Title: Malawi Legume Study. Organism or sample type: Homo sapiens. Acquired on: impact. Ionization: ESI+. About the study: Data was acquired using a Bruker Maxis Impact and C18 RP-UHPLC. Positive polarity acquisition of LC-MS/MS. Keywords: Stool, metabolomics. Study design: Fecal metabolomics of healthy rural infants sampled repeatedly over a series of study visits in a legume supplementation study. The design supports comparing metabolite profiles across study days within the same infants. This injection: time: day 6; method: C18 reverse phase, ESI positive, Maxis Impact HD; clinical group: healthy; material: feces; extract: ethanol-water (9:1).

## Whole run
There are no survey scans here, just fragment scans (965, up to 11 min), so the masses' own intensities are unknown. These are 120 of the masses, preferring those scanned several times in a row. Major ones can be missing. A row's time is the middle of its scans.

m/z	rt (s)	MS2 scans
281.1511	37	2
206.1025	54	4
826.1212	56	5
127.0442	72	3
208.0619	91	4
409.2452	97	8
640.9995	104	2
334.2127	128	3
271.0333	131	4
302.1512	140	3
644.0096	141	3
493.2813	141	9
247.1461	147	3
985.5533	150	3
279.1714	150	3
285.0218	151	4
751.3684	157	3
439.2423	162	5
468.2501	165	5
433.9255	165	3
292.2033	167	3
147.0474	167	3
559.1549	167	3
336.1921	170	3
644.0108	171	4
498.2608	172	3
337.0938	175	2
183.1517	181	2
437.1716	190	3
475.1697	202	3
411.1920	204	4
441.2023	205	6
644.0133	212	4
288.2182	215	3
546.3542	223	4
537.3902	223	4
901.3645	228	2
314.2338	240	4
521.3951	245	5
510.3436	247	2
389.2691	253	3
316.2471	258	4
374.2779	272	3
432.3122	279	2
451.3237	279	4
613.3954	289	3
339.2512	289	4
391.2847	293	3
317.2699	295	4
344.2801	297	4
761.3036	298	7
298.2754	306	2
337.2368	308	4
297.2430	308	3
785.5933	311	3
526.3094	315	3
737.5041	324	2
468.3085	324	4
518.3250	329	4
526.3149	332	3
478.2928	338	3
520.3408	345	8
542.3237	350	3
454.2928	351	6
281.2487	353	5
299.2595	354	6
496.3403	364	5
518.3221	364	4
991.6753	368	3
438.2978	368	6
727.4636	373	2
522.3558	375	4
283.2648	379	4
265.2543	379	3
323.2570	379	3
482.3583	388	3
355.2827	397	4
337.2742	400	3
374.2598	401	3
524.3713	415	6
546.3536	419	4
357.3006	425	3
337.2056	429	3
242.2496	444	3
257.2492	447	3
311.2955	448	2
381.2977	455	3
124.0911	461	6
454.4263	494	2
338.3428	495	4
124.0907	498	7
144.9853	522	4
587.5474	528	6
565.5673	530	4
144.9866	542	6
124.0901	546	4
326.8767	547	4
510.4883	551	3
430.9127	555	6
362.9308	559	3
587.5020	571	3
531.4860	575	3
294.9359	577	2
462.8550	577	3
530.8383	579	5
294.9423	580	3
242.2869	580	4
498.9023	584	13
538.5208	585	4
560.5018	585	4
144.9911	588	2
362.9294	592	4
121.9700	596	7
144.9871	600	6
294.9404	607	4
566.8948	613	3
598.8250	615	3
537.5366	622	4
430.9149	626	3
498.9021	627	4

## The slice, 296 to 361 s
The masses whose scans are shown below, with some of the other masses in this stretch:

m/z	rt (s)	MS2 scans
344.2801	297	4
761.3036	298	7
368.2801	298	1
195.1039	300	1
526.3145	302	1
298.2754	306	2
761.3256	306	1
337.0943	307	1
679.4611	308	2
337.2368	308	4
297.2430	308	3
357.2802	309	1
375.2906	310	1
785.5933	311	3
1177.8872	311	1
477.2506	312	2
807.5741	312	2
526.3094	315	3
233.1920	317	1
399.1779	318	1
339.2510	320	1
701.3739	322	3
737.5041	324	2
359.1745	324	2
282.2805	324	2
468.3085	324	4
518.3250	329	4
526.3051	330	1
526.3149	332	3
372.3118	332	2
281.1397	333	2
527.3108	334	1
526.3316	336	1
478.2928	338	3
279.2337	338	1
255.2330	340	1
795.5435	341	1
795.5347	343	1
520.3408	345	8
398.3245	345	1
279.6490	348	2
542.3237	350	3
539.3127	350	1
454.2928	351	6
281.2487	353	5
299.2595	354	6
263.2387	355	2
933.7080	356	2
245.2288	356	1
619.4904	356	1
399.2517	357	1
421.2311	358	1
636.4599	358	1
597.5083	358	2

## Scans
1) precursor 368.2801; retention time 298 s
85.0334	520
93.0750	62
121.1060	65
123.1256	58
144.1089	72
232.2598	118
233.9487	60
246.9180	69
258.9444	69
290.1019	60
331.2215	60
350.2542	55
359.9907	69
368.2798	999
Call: Tentative composition C21H38NO4+. A better scan would help confirm this.

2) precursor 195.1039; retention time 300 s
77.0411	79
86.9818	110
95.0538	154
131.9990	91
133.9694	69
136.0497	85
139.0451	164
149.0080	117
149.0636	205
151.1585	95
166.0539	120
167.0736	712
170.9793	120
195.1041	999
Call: Mass differences fit C2H4 to 167.0736.

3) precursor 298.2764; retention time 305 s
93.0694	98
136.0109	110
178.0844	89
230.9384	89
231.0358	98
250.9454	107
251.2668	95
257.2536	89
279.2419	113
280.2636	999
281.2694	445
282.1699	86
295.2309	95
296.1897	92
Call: Tentative composition C18H36NO2+. (p = 0.66).
Peak formulas, by exact mass:
93.0694: C7H9+
280.2636: C18H34NO+ (loss of H2O)

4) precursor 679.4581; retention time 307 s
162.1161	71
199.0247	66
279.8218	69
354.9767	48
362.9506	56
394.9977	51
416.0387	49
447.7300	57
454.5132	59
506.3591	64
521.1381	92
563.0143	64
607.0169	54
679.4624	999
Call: Tentative composition C33H68NaO12+. Another ion of the same compound would help confirm this.

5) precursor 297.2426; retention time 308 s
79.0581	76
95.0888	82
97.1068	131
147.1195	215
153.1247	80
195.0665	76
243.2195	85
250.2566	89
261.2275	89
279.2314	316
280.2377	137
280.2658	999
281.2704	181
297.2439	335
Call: Tentative composition C18H33O3+. Some main peaks are unassigned, so the spectrum may be mixed.

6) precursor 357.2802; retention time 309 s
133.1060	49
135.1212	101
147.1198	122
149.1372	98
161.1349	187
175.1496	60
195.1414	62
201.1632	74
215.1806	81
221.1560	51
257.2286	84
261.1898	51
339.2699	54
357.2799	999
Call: The ion is C24H37O2+.

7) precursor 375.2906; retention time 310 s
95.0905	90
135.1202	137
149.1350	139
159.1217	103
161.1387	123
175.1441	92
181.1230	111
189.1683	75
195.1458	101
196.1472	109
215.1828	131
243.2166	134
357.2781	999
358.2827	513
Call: The ion is C24H39O3+. Some main peaks are unassigned, so the spectrum may be mixed.

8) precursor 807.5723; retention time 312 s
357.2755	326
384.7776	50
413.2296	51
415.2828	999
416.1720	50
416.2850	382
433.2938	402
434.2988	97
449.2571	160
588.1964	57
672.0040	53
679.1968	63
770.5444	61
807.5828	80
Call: Tentative composition C48H80NaO8+. (p = 0.80).
Peak formulas, by exact mass:
357.2755: C22H38NaO2+
449.2571: C25H37O7+
807.5828: C48H80NaO8+ (precursor)

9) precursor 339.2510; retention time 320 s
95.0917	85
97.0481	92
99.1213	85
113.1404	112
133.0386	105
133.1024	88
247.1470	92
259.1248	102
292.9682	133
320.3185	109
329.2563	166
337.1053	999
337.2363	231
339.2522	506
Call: Tentative composition C18H36NaO4+. A better scan would help confirm this. Some main peaks are unassigned, so the spectrum may be mixed.

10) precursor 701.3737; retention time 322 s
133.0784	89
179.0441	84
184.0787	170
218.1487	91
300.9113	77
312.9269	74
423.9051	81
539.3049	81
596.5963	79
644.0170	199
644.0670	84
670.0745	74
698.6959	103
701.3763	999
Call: Tentative composition C33H58NaO14+. A better scan would help confirm this.

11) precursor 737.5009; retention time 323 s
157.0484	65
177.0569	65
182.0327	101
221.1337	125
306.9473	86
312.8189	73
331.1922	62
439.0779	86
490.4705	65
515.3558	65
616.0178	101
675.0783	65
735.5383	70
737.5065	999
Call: The ion is C36H74NaO13+. Another ion of the same compound would help confirm this.

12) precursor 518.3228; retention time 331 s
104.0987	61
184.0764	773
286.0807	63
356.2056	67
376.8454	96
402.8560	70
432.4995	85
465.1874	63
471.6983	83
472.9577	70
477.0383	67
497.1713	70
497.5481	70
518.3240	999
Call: A weak lead: LPC 18:3, C26H48NO7P, [M+H]+. (p = 0.56).
Peak formulas, by exact mass:
184.0764: C12H10NO+
518.3240: C26H49NO7P+ (precursor)

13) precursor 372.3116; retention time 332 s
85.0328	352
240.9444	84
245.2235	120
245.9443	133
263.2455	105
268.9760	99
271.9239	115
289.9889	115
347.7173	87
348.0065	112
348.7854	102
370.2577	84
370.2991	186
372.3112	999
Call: The ion is C21H42NO4+. A better scan would help confirm this.

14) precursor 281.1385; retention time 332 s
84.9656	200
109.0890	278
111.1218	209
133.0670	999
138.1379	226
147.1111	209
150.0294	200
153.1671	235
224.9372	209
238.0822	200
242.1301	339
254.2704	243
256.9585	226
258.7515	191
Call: Tentative composition C15H21O5+. A better scan would help confirm this. Some main peaks are unassigned, so the spectrum may be mixed.

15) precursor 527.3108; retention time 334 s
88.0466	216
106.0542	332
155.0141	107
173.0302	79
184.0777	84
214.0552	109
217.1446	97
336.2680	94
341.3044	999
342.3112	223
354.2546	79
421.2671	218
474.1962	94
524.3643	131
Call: Tentative composition C26H49NaO7P+. Another ion of the same compound would help confirm this. (p = 0.61).
Peak formulas, by exact mass:
217.1446: C11H21O4+
341.3044: C21H41O3+
421.2671: C19H43NaO6P+

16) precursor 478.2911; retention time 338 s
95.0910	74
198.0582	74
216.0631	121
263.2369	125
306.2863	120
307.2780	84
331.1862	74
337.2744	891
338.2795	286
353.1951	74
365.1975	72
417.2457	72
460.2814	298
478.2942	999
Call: Tentative composition C23H45NO7P+. (p = 0.84).
Peak formulas, by exact mass:
216.0631: C5H15NO6P+
263.2369: C18H31O+
331.1862: C13H32O7P+
337.2744: C21H37O3+
460.2814: C23H43NO6P+ (loss of H2O)
478.2942: C23H45NO7P+ (precursor)

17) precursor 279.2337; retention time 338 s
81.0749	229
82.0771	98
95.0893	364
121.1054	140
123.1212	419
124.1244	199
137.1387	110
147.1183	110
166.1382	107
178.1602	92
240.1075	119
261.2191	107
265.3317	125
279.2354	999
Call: Not annotated.

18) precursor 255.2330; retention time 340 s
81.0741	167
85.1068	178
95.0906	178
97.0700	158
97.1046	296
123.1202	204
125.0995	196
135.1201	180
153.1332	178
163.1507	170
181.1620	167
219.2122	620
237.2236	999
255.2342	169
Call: The ion is C16H31O2+. Some main peaks are unassigned, so the spectrum may be mixed.

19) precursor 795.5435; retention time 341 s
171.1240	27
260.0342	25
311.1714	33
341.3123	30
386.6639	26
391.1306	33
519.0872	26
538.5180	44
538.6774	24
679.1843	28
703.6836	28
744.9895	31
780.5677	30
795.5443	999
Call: Tentative composition C39H80NaO14+. Another ion of the same compound would help confirm this.

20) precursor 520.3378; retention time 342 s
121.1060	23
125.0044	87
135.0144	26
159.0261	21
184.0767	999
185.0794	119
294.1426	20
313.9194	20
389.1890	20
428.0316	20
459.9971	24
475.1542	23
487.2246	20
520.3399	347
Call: A weak lead: LPC 18:2, C26H50NO7P, [M+H]+. A better scan would help confirm this. (p = 0.54).
Peak formulas, by exact mass:
184.0767: C12H10NO+
520.3399: C26H51NO7P+ (precursor)

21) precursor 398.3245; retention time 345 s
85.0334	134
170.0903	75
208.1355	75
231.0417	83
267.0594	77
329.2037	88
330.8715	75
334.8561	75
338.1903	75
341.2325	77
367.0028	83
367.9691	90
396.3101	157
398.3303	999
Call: Tentative composition C23H44NO4+. A better scan would help confirm this.

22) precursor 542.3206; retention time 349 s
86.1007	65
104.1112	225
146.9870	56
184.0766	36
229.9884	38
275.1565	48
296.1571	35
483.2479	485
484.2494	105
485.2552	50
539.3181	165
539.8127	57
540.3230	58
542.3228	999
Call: Appears at about the same time as scan 20, and together they fit one molecule, C26H50NO7P, as [M+H]+ there and [M+Na]+ here. A weak lead: LPC 18:2, C26H50NO7P, [M+Na]+.

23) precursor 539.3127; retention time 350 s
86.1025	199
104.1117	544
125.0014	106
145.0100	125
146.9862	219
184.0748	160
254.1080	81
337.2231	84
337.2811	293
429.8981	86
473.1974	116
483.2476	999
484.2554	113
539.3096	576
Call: Mass differences fit C4H8 to 483.2476.

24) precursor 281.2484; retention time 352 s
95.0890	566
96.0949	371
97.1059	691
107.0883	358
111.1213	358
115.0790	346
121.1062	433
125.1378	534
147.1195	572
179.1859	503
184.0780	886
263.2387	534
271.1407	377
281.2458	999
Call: The ion is C18H33O2+. Some main peaks are unassigned, so the spectrum may be mixed.

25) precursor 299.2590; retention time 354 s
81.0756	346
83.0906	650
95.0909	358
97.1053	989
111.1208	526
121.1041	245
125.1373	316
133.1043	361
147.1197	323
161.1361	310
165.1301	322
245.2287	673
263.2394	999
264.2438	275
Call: The ion is C18H35O3+. A better scan would help confirm this. Some main peaks are unassigned, so the spectrum may be mixed.

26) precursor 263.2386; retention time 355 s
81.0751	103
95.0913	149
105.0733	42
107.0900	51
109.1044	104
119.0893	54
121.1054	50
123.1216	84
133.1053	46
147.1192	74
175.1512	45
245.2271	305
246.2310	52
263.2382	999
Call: Tentative composition C18H31O+. A better scan would help confirm this.

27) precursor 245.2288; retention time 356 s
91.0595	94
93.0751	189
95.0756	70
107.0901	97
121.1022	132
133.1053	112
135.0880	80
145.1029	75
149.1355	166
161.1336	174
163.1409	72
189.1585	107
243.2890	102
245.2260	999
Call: Tentative composition C18H29+. A better scan would help confirm this.

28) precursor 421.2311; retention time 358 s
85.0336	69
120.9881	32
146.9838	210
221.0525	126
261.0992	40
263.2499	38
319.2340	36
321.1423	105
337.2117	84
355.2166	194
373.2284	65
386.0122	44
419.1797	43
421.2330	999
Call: [M+Na]+ of C18H39O7P; best candidate, uncertain: Tri(butoxyethyl)phosphate, CCCCOCCOP(=O)(OCCOCCCC)OCCOCCCC.

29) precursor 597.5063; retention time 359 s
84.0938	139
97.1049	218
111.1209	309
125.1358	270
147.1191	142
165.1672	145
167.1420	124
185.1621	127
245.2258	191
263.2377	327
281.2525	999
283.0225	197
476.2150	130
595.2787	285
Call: The ion is C36H69O6+. A better scan would help confirm this. Some main peaks are unassigned, so the spectrum may be mixed.

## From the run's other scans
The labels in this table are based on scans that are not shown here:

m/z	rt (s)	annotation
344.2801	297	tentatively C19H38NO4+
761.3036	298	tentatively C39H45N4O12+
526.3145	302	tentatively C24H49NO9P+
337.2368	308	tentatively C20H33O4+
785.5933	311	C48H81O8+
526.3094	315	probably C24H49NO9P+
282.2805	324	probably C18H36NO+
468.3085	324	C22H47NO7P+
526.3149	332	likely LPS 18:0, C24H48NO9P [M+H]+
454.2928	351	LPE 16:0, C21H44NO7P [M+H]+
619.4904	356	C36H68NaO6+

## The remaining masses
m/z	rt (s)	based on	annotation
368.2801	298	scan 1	tentatively C21H38NO4+
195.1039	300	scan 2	unknown
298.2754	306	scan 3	tentatively C18H36NO2+
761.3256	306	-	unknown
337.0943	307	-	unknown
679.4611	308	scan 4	tentatively C33H68NaO12+
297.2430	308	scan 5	tentatively C18H33O3+ (the spectrum may be mixed)
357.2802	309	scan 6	probably C24H37O2+
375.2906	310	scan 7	probably C24H39O3+ (the spectrum may be mixed)
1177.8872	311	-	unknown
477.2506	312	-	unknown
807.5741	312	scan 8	tentatively C48H80NaO8+
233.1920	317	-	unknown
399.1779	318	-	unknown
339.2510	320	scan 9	tentatively C18H36NaO4+ (the spectrum may be mixed)
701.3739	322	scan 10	tentatively C33H58NaO14+
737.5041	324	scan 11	probably C36H74NaO13+
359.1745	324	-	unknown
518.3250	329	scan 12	tentatively LPC 18:3, C26H48NO7P [M+H]+
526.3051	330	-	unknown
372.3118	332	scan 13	probably C21H42NO4+
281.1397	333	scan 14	tentatively C15H21O5+ (the spectrum may be mixed)
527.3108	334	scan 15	tentatively C26H49NaO7P+
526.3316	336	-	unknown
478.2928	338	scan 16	tentatively C23H45NO7P+
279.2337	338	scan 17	unknown
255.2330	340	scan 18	probably C16H31O2+ (the spectrum may be mixed)
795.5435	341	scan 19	tentatively C39H80NaO14+
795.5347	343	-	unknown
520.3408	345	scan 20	tentatively LPC 18:2, C26H50NO7P [M+H]+
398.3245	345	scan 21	tentatively C23H44NO4+
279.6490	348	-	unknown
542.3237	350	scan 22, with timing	probably [M+Na]+ of the molecule that gives 520.3408 (tentatively LPC 18:2)
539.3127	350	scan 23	unknown
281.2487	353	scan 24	probably C18H33O2+ (the spectrum may be mixed)
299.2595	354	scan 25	probably C18H35O3+ (the spectrum may be mixed)
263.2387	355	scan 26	tentatively C18H31O+
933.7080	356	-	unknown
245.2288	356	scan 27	tentatively C18H29+
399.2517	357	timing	probably [M+H]+ of the molecule that gives 421.2311 (tentatively Tri(butoxyethyl)phosphate), usually a lab contaminant
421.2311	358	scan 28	tentatively Tri(butoxyethyl)phosphate, C18H39O7P [M+Na]+, usually a lab contaminant
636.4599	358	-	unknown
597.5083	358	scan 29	probably C36H69O6+ (the spectrum may be mixed)

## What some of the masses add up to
- At 345 s, 2 masses probably come from one molecule, tentatively LPC 18:2 (C26H50NO7P): 520.3408 [M+H]+ and 542.3237 [M+Na]+.
- At 358 s, 2 masses probably come from one molecule, tentatively Tri(butoxyethyl)phosphate (C18H39O7P), usually a lab contaminant: 421.2311 [M+Na]+ and 399.2517 [M+H]+.